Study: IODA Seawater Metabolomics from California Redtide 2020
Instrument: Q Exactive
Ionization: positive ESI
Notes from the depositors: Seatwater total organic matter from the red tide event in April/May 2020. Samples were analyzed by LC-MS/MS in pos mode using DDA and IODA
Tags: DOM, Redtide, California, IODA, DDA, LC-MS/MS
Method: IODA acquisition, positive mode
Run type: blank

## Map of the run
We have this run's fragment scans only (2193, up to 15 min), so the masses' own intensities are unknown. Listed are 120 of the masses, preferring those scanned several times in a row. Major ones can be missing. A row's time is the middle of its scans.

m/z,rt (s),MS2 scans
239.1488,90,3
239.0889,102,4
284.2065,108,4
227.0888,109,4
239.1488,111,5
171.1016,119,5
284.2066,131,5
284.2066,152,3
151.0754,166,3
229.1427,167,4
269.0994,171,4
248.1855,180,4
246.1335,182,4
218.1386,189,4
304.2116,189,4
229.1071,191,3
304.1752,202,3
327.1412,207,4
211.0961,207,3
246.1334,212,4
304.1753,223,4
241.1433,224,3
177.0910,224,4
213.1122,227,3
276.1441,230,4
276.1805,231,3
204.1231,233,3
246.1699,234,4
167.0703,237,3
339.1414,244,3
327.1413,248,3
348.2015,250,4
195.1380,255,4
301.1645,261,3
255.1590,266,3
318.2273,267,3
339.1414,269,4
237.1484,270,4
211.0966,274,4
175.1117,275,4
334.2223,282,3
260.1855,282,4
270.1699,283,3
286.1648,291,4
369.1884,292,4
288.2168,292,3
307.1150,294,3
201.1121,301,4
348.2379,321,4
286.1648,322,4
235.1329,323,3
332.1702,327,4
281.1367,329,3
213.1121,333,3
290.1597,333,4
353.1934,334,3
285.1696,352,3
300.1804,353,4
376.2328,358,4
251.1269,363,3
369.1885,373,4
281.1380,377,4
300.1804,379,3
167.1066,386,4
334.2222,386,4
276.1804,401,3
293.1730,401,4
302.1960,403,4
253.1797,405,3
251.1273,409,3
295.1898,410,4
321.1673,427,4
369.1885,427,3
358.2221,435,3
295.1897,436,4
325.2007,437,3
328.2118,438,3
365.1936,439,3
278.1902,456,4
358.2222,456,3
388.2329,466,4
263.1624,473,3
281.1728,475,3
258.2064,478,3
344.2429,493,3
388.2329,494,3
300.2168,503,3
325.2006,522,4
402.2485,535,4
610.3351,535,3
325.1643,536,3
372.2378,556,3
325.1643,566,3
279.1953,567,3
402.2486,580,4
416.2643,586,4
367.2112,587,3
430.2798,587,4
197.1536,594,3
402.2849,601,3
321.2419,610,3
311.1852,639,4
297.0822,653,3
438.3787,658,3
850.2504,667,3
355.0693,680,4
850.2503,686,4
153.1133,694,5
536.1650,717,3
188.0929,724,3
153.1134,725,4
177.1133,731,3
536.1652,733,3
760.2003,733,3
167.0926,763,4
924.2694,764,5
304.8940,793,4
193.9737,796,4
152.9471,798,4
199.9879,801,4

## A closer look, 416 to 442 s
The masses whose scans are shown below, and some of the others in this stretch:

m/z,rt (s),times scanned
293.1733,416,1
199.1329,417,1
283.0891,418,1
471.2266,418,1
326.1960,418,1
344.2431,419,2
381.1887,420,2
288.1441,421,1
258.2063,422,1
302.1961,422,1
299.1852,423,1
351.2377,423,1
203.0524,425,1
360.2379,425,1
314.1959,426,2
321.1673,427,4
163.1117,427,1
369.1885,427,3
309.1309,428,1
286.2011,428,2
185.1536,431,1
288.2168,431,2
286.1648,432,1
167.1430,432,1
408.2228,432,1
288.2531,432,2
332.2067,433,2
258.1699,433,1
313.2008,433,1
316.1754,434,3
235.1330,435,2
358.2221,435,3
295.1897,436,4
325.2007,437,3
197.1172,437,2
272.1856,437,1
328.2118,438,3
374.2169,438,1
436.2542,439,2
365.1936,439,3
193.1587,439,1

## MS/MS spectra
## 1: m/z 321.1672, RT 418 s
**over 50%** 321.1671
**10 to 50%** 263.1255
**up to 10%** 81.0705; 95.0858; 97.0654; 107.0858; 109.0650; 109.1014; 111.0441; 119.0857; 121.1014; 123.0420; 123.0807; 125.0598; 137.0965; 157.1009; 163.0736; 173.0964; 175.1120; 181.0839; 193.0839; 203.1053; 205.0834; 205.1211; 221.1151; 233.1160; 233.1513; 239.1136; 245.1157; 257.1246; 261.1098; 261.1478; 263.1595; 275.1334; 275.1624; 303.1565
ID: Ion C16H26NaO5+, likely [M+Na]+ of C16H26O5; structure open. Confidence 0.89.
Annotated peaks:
81.0705 C6H9+
95.0858 C7H11+
97.0654 C6H9O+
107.0858 C8H11+
109.0650 C7H9O+
109.1014 C8H13+
111.0441 C6H7O2+
119.0857 C9H11+
123.0420 C5H8NaO2+
125.0598 C7H9O2+
157.1009 C12H13+
163.0736 C8H12NaO2+
173.0964 C12H13O+
175.1120 C12H15O+
181.0839 C8H14NaO3+
193.0839 C9H14NaO3+
203.1053 C11H16NaO2+
205.0834 C10H14NaO3+
205.1211 C11H18NaO2+
221.1151 C11H18NaO3+
233.1160 C12H18NaO3+ (loss of C4H8O2)
233.1513 C13H22NaO2+ (loss of C3H4O3)
245.1157 C13H18NaO3+ (loss of C3H8O2)
261.1098 C13H18NaO4+ (loss of C3H8O)
261.1478 C14H22NaO3+ (loss of C2H4O2)
263.1255 C13H20NaO4+ (loss of C3H6O)
275.1624 C15H24NaO3+ (loss of CH2O2)
303.1565 C16H24NaO4+ (loss of H2O)
321.1671 C16H26NaO5+ precursor

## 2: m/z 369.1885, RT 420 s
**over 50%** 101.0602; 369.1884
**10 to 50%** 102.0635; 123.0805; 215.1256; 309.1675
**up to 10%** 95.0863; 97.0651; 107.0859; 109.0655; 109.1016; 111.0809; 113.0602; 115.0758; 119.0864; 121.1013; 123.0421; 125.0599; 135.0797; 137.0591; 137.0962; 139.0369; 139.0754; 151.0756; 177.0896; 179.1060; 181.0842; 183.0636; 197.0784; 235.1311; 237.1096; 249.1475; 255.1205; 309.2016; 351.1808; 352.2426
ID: Ion C17H30NaO7+, likely [M+Na]+ of C17H30O7; structure open. Confidence 0.87.
Annotated peaks:
97.0651 C6H9O+
101.0602 C5H9O2+
111.0809 C7H11O+
123.0421 C5H8NaO2+
139.0754 C8H11O2+
177.0896 C9H14NaO2+
181.0842 C8H14NaO3+
183.0636 C7H12NaO4+
197.0784 C8H14NaO4+
215.1256 C9H20NaO4+
235.1311 C12H20NaO3+
237.1096 C11H18NaO4+
309.1675 C15H26NaO5+ (loss of C2H4O2)
369.1884 C17H30NaO7+ precursor

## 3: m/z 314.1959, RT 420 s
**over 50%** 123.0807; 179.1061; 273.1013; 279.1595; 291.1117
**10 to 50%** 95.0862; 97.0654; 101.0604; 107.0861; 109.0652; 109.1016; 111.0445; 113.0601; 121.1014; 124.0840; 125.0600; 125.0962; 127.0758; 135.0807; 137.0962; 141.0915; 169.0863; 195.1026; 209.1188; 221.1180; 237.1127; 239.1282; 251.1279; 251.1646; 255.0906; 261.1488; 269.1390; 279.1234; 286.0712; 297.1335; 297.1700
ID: Best ion formula, uncertain: C16H28NO5+. Confidence 0.57.
Annotated peaks:
95.0862 C7H11+
97.0654 C6H9O+
101.0604 C5H9O2+
107.0861 C8H11+
109.0652 C7H9O+
109.1016 C8H13+
111.0445 C6H7O2+
113.0601 C6H9O2+
125.0600 C7H9O2+
125.0962 C8H13O+
127.0758 C7H11O2+
135.0807 C9H11O+
141.0915 C8H13O2+
169.0863 C9H13O3+
179.1061 C11H15O2+
195.1026 C11H15O3+
209.1188 C12H17O3+
221.1180 C13H17O3+
237.1127 C13H17O4+
239.1282 C13H19O4+ (loss of C3H9NO)
251.1279 C14H19O4+
251.1646 C15H23O3+ (loss of CH5NO2)
261.1488 C16H21O3+ (loss of 2 H2O + NH3)
269.1390 C14H21O5+ (loss of C2H7N)
279.1595 C16H23O4+ (loss of H2O + NH3)
297.1700 C16H25O5+ (loss of NH3)

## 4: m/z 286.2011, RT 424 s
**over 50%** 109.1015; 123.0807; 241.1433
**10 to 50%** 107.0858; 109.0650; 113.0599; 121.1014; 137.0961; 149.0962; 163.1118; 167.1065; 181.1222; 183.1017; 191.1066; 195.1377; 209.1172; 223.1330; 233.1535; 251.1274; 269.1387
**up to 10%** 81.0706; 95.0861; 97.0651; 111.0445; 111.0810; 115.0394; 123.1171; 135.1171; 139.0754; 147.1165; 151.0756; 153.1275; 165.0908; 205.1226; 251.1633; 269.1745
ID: Ion C15H28NO4+, likely [M+NH4]+ of C15H24O4; structure open. Confidence 0.97.
Annotated peaks:
81.0706 C6H9+
95.0861 C7H11+
97.0651 C6H9O+
107.0858 C8H11+
109.0650 C7H9O+
109.1015 C8H13+
111.0445 C6H7O2+
111.0810 C7H11O+
113.0599 C6H9O2+
115.0394 C5H7O3+
123.1171 C9H15+
135.1171 C10H15+
139.0754 C8H11O2+
147.1165 C11H15+
149.0962 C10H13O+
151.0756 C9H11O2+
153.1275 C10H17O+
167.1065 C10H15O2+
181.1222 C11H17O2+
183.1017 C10H15O3+
191.1066 C12H15O2+
195.1377 C12H19O2+ (loss of C3H9NO2)
205.1226 C13H17O2+
209.1172 C12H17O3+
223.1330 C13H19O3+
233.1535 C15H21O2+ (loss of 2 H2O + NH3)
241.1433 C13H21O4+ (loss of C2H7N)
251.1633 C15H23O3+ (loss of H2O + NH3)
269.1745 C15H25O4+ (loss of NH3)

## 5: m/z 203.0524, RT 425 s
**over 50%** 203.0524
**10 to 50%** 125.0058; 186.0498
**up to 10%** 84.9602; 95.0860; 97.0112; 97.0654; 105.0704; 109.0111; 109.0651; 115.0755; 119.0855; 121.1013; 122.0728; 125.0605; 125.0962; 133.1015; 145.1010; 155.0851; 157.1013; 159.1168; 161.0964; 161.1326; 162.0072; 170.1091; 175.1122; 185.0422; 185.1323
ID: [M+H]+ of C12H10OS; best candidate, uncertain: Diphenylsulfoxide, [O-][S+](c1ccccc1)c1ccccc1. Confidence 0.62. Class: Benzene and substituted derivatives.
Annotated peaks:
97.0112 C5H5S+
109.0111 C6H5S+ (loss of C6H6O)
125.0058 C6H5OS+ (loss of C6H6)
185.0422 C12H9S+ (loss of H2O)
186.0498 C12H10S+•
203.0524 C12H11OS+ precursor
Structure candidates for C12H10OS [M+H]+, most likely first:
Diphenylsulfoxide, [O-][S+](c1ccccc1)c1ccccc1, p=0.62
not listed, p=0.38

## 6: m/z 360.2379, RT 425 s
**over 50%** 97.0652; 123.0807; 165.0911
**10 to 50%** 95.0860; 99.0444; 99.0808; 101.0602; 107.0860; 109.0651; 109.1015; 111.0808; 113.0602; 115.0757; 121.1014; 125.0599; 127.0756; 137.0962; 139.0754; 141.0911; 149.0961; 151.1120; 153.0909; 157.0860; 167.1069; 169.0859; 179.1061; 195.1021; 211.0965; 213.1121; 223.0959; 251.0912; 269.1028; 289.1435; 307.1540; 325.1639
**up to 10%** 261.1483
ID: Ion C18H34NO6+, likely [M+NH4]+ of C18H30O6; structure open. Confidence 0.94.
Annotated peaks:
95.0860 C7H11+
97.0652 C6H9O+
99.0444 C5H7O2+
99.0808 C6H11O+
101.0602 C5H9O2+
107.0860 C8H11+
109.0651 C7H9O+
109.1015 C8H13+
111.0808 C7H11O+
113.0602 C6H9O2+
115.0757 C6H11O2+
125.0599 C7H9O2+
127.0756 C7H11O2+
139.0754 C8H11O2+
141.0911 C8H13O2+
149.0961 C10H13O+
151.1120 C10H15O+
153.0909 C9H13O2+
157.0860 C8H13O3+
165.0911 C10H13O2+
167.1069 C10H15O2+
169.0859 C9H13O3+
179.1061 C11H15O2+
195.1021 C11H15O3+
213.1121 C11H17O4+
261.1483 C16H21O3+

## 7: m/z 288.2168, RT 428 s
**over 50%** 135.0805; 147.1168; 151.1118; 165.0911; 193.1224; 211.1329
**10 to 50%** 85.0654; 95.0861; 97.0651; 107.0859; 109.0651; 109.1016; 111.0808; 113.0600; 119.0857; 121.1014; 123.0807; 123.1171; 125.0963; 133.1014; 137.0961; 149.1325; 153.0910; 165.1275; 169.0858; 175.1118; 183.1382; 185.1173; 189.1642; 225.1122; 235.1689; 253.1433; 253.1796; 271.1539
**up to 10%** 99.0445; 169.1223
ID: Ion C15H30NO4+, likely [M+NH4]+ of C15H26O4; structure open. Confidence 0.94.
Annotated peaks:
85.0654 C5H9O+
95.0861 C7H11+
97.0651 C6H9O+
99.0445 C5H7O2+
107.0859 C8H11+
109.0651 C7H9O+
109.1016 C8H13+
111.0808 C7H11O+
113.0600 C6H9O2+
119.0857 C9H11+
123.1171 C9H15+
125.0963 C8H13O+
133.1014 C10H13+
135.0805 C9H11O+
147.1168 C11H15+
149.1325 C11H17+
151.1118 C10H15O+
153.0910 C9H13O2+
169.1223 C10H17O2+
175.1118 C12H15O+
183.1382 C11H19O2+
185.1173 C10H17O3+
189.1642 C14H21+
193.1224 C12H17O2+
211.1329 C12H19O3+
235.1689 C15H23O2+ (loss of 2 H2O + NH3)
253.1796 C15H25O3+ (loss of H2O + NH3)

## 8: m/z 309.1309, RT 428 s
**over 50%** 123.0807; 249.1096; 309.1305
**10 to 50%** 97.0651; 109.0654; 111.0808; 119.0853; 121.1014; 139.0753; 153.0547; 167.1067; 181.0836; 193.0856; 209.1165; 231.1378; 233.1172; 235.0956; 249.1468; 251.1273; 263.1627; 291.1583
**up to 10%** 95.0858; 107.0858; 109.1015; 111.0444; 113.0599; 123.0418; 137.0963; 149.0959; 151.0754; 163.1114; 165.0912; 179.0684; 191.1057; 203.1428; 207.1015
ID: Ion C14H22NaO6+, likely [M+Na]+ of C14H22O6; structure open. Confidence 0.70.
Annotated peaks:
95.0858 C7H11+
97.0651 C6H9O+
107.0858 C8H11+
109.0654 C7H9O+
109.1015 C8H13+
111.0444 C6H7O2+
111.0808 C7H11O+
113.0599 C6H9O2+
119.0853 C9H11+
123.0418 C5H8NaO2+
139.0753 C8H11O2+
149.0959 C10H13O+
151.0754 C9H11O2+
153.0547 C8H9O3+
163.1114 C11H15O+
165.0912 C10H13O2+
167.1067 C10H15O2+
179.0684 C8H12NaO3+
181.0836 C8H14NaO3+
191.1057 C10H16NaO2+
193.0856 C11H13O3+
207.1015 C12H15O3+
209.1165 C10H18NaO3+
231.1378 C13H20NaO2+ (loss of CH2O4)
233.1172 C14H17O3+
235.0956 C11H16NaO4+ (loss of C3H6O2)
249.1096 C12H18NaO4+ (loss of C2H4O2)
309.1305 C14H22NaO6+ precursor

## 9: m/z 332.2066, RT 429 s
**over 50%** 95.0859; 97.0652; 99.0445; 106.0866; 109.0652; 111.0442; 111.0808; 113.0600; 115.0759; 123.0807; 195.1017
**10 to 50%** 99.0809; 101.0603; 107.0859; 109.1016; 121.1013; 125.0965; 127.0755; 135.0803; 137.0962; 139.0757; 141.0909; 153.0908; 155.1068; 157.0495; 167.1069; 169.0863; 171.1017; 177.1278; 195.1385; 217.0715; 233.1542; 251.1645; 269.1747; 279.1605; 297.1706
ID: Ion formula C16H30NO6+; adduct and structure open. Confidence 0.97.
Annotated peaks:
95.0859 C7H11+
97.0652 C6H9O+
99.0445 C5H7O2+
99.0809 C6H11O+
101.0603 C5H9O2+
107.0859 C8H11+
109.0652 C7H9O+
109.1016 C8H13+
111.0442 C6H7O2+
111.0808 C7H11O+
113.0600 C6H9O2+
115.0759 C6H11O2+
125.0965 C8H13O+
127.0755 C7H11O2+
135.0803 C9H11O+
139.0757 C8H11O2+
141.0909 C8H13O2+
153.0908 C9H13O2+
155.1068 C9H15O2+
157.0495 C7H9O4+
167.1069 C10H15O2+
169.0863 C9H13O3+
171.1017 C9H15O3+
177.1278 C12H17O+
195.1385 C12H19O2+
217.0715 C9H13O6+
233.1542 C15H21O2+
251.1645 C15H23O3+
269.1747 C15H25O4+ (loss of CH5NO2)
279.1605 C16H23O4+ (loss of 2 H2O + NH3)
297.1706 C16H25O5+ (loss of H2O + NH3)

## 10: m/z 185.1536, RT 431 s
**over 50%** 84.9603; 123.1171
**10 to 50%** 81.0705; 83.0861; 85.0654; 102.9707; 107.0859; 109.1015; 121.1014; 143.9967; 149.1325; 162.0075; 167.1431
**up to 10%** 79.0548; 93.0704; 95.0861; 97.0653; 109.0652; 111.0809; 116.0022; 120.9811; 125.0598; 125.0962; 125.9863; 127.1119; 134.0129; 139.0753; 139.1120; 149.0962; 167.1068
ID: Ion C11H21O2+, likely [M+H]+ of C11H20O2; structure open. Confidence 0.96.
Annotated peaks:
81.0705 C6H9+
83.0861 C6H11+
85.0654 C5H9O+
93.0704 C7H9+
95.0861 C7H11+ (loss of C4H10O2)
97.0653 C6H9O+ (loss of C5H12O)
107.0859 C8H11+
109.1015 C8H13+ (loss of C3H8O2)
111.0809 C7H11O+ (loss of C4H10O)
123.1171 C9H15+ (loss of C2H6O2)
125.0962 C8H13O+ (loss of C3H8O)
127.1119 C8H15O+ (loss of C3H6O)
139.1120 C9H15O+ (loss of C2H6O)
149.1325 C11H17+ (loss of 2 H2O)
167.1431 C11H19O+ (loss of H2O)
Structure candidates for C11H20O2 [M+H]+, most likely first:
delta-Undecalactone, CCCCCCC1CCCC(=O)O1, p=0.06
1-(2-hydroxy-2,6,6-trimethylcyclohexyl)ethanone, CC(=O)C1C(C)(C)CCCC1(C)O, p=0.05
not listed, p=0.89

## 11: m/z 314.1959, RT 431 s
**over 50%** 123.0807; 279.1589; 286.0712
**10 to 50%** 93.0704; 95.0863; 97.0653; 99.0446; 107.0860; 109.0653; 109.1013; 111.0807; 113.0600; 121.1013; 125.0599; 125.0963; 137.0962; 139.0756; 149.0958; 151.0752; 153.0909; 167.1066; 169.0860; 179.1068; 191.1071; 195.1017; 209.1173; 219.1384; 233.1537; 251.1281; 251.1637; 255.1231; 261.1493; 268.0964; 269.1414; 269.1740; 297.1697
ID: Ion C16H28NO5+, likely [M+NH4]+ of C16H24O5; structure open. Confidence 0.95.
Annotated peaks:
93.0704 C7H9+
95.0863 C7H11+
97.0653 C6H9O+
99.0446 C5H7O2+
107.0860 C8H11+
109.0653 C7H9O+
109.1013 C8H13+
111.0807 C7H11O+
113.0600 C6H9O2+
125.0599 C7H9O2+
125.0963 C8H13O+
139.0756 C8H11O2+
149.0958 C10H13O+
151.0752 C9H11O2+
153.0909 C9H13O2+
167.1066 C10H15O2+
169.0860 C9H13O3+
179.1068 C11H15O2+
195.1017 C11H15O3+
209.1173 C12H17O3+
219.1384 C14H19O2+
233.1537 C15H21O2+
251.1281 C14H19O4+
251.1637 C15H23O3+ (loss of CH5NO2)
255.1231 C13H19O5+ (loss of C3H9N)
261.1493 C16H21O3+ (loss of 2 H2O + NH3)
269.1740 C15H25O4+ (loss of CH3NO)
279.1589 C16H23O4+ (loss of H2O + NH3)
297.1697 C16H25O5+ (loss of NH3)

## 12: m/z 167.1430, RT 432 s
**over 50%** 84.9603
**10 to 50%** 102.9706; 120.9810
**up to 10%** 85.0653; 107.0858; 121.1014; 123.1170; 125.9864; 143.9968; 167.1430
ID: Comes out with scan 10, and the two masses fit one molecule, C11H20O2, as [M+H]+ there and [M+H-H2O]+ here. The ion is then C11H19O+.

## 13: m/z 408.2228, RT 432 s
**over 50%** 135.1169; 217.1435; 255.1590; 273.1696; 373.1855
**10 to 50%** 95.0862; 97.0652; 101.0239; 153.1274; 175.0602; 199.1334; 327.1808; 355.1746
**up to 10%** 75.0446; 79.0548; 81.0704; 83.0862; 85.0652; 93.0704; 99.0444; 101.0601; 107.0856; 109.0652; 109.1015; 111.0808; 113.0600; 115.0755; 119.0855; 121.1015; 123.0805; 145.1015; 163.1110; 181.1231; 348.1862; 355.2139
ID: Best ion formula, uncertain: C18H34NO9+.
Annotated peaks:
79.0548 C6H7+
81.0704 C6H9+
83.0862 C6H11+
93.0704 C7H9+
95.0862 C7H11+
97.0652 C6H9O+
101.0239 C4H5O3+
107.0856 C8H11+
109.1015 C8H13+
111.0808 C7H11O+
115.0755 C6H11O2+
135.1169 C10H15+
145.1015 C11H13+
153.1274 C10H17O+
175.0602 C7H11O5+
199.1334 C11H19O3+
217.1435 C11H21O4+
255.1590 C14H23O4+
273.1696 C14H25O5+
327.1808 C17H27O6+
355.1746 C18H27O7+ (loss of 2 H2O + NH3)
373.1855 C18H29O8+ (loss of H2O + NH3)

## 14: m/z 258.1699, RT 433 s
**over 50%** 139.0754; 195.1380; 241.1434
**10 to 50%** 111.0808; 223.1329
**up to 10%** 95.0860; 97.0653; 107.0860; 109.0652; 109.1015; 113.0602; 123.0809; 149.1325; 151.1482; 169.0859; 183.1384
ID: Ion formula C13H24NO4+; adduct and structure open. Confidence 1.00.
Annotated peaks:
109.1015 C8H13+
111.0808 C7H11O+
139.0754 C8H11O2+
151.1482 C11H19+
169.0859 C9H13O3+ (loss of C4H11NO)
195.1380 C12H19O2+ (loss of CH5NO2)
223.1329 C13H19O3+ (loss of H2O + NH3)
241.1434 C13H21O4+ (loss of NH3)

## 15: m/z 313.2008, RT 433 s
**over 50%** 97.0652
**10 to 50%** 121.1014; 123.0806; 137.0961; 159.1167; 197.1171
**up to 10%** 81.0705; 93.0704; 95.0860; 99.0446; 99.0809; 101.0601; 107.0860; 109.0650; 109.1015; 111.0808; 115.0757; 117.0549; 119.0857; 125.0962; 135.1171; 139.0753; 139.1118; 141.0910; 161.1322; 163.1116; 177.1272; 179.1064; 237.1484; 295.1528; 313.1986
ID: Ion C17H29O5+, likely [M+H]+ of C17H28O5; structure open. Confidence 0.84.
Annotated peaks:
95.0860 C7H11+
97.0652 C6H9O+
109.0650 C7H9O+
109.1015 C8H13+
115.0757 C6H11O2+
117.0549 C5H9O3+
119.0857 C9H11+
139.0753 C8H11O2+
139.1118 C9H15O+
141.0910 C8H13O2+
159.1167 C12H15+
177.1272 C12H17O+
179.1064 C11H15O2+
197.1171 C11H17O3+
237.1484 C14H21O3+ (loss of C3H8O2)
313.1986 C17H29O5+ precursor

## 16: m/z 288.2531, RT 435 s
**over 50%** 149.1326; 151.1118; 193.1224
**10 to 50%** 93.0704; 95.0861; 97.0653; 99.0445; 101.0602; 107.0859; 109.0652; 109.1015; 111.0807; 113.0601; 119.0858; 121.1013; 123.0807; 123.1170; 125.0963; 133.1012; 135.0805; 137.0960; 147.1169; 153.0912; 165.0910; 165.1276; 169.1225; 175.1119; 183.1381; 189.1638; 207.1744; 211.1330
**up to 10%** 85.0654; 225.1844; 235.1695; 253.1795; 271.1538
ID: By mass alone: 85.0654 C5H9O+. No confident formula. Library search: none.

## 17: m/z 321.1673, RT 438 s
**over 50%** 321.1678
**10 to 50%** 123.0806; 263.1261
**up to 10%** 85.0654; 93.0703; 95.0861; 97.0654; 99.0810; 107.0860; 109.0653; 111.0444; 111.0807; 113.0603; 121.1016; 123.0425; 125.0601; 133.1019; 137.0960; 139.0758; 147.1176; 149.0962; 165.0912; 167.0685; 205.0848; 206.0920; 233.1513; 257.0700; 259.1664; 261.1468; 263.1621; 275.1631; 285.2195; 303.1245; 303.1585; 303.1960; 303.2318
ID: Ion C16H26NaO5+, likely [M+Na]+ of C16H26O5; structure open. Confidence 0.86.
Annotated peaks:
85.0654 C5H9O+
93.0703 C7H9+
95.0861 C7H11+
97.0654 C6H9O+
99.0810 C6H11O+
107.0860 C8H11+
109.0653 C7H9O+
111.0444 C6H7O2+
111.0807 C7H11O+
113.0603 C6H9O2+
123.0425 C5H8NaO2+
125.0601 C7H9O2+
133.1019 C10H13+
139.0758 C8H11O2+
147.1176 C11H15+
149.0962 C10H13O+
165.0912 C10H13O2+
167.0685 C7H12NaO3+
205.0848 C10H14NaO3+
233.1513 C13H22NaO2+ (loss of C3H4O3)
259.1664 C15H24NaO2+ (loss of CH2O3)
261.1468 C14H22NaO3+ (loss of C2H4O2)
263.1261 C13H20NaO4+ (loss of C3H6O)
263.1621 C14H24NaO3+ (loss of C2H2O2)
275.1631 C15H24NaO3+ (loss of CH2O2)
303.1585 C16H24NaO4+ (loss of H2O)
321.1678 C16H26NaO5+ precursor

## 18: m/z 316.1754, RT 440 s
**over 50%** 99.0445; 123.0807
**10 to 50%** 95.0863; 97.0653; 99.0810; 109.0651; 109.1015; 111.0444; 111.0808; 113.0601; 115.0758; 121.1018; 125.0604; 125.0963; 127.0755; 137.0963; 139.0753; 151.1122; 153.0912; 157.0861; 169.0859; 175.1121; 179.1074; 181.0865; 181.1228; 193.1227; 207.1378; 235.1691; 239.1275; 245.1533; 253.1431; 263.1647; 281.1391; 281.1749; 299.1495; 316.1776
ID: Ion C15H26NO6+, likely [M+NH4]+ of C15H22O6; structure open. Confidence 0.99.
Annotated peaks:
95.0863 C7H11+
97.0653 C6H9O+
99.0445 C5H7O2+
99.0810 C6H11O+
109.0651 C7H9O+
109.1015 C8H13+
111.0444 C6H7O2+
111.0808 C7H11O+
113.0601 C6H9O2+
115.0758 C6H11O2+
125.0604 C7H9O2+
125.0963 C8H13O+
127.0755 C7H11O2+
139.0753 C8H11O2+
151.1122 C10H15O+
153.0912 C9H13O2+
157.0861 C8H13O3+
169.0859 C9H13O3+
175.1121 C12H15O+
179.1074 C11H15O2+
181.0865 C10H13O3+
181.1228 C11H17O2+
193.1227 C12H17O2+
207.1378 C13H19O2+
239.1275 C13H19O4+ (loss of C2H7NO2)
253.1431 C14H21O4+ (loss of CH5NO2)
281.1391 C15H21O5+ (loss of H2O + NH3)
299.1495 C15H23O6+ (loss of NH3)
316.1776 C15H26NO6+ precursor

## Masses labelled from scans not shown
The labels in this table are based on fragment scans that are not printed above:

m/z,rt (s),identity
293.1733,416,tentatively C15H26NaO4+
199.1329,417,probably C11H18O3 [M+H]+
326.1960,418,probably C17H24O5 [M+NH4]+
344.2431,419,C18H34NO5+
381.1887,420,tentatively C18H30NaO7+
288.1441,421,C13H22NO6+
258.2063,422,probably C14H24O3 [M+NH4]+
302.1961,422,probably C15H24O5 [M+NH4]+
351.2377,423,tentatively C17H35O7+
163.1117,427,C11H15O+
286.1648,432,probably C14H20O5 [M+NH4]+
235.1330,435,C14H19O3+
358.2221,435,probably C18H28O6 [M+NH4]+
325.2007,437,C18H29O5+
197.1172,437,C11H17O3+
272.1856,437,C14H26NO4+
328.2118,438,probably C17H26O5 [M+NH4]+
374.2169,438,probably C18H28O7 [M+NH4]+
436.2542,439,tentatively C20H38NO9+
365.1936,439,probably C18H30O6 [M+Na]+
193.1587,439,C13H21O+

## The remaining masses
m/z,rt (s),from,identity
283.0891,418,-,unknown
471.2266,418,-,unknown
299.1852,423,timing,probably [M+H]+ of the molecule that gives 321.1673 (C16H26O5)
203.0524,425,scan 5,"tentatively Diphenylsulfoxide, C12H10OS [M+H]+, usually a lab contaminant"
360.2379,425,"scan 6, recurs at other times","probably C18H30O6 [M+NH4]+ (perhaps background, or a peak's tail)"
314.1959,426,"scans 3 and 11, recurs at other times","probably C16H24O5 [M+NH4]+ (perhaps background, or a peak's tail)"
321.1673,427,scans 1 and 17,probably C16H26O5 [M+Na]+
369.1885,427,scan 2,probably C17H30O7 [M+Na]+
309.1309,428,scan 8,probably C14H22O6 [M+Na]+
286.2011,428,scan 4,probably C15H24O4 [M+NH4]+
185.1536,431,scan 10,probably C11H20O2 [M+H]+
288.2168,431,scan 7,probably C15H26O4 [M+NH4]+
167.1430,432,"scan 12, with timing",probably [M+H-H2O]+ of the molecule that gives 185.1536 (C11H20O2)
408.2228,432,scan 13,tentatively C18H34NO9+
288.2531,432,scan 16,unknown
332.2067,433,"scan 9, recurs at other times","C16H30NO6+ (perhaps background, or a peak's tail)"
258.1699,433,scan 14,C13H24NO4+
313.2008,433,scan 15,probably C17H28O5 [M+H]+
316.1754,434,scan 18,probably C15H22O6 [M+NH4]+
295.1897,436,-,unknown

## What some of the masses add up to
- At 427 s, 2 masses probably come from one molecule, C16H26O5: 321.1673 [M+Na]+ and 299.1852 [M+H]+.
- At 431 s, 2 masses probably come from one molecule, C11H20O2: 185.1536 [M+H]+ and 167.1430 [M+H-H2O]+.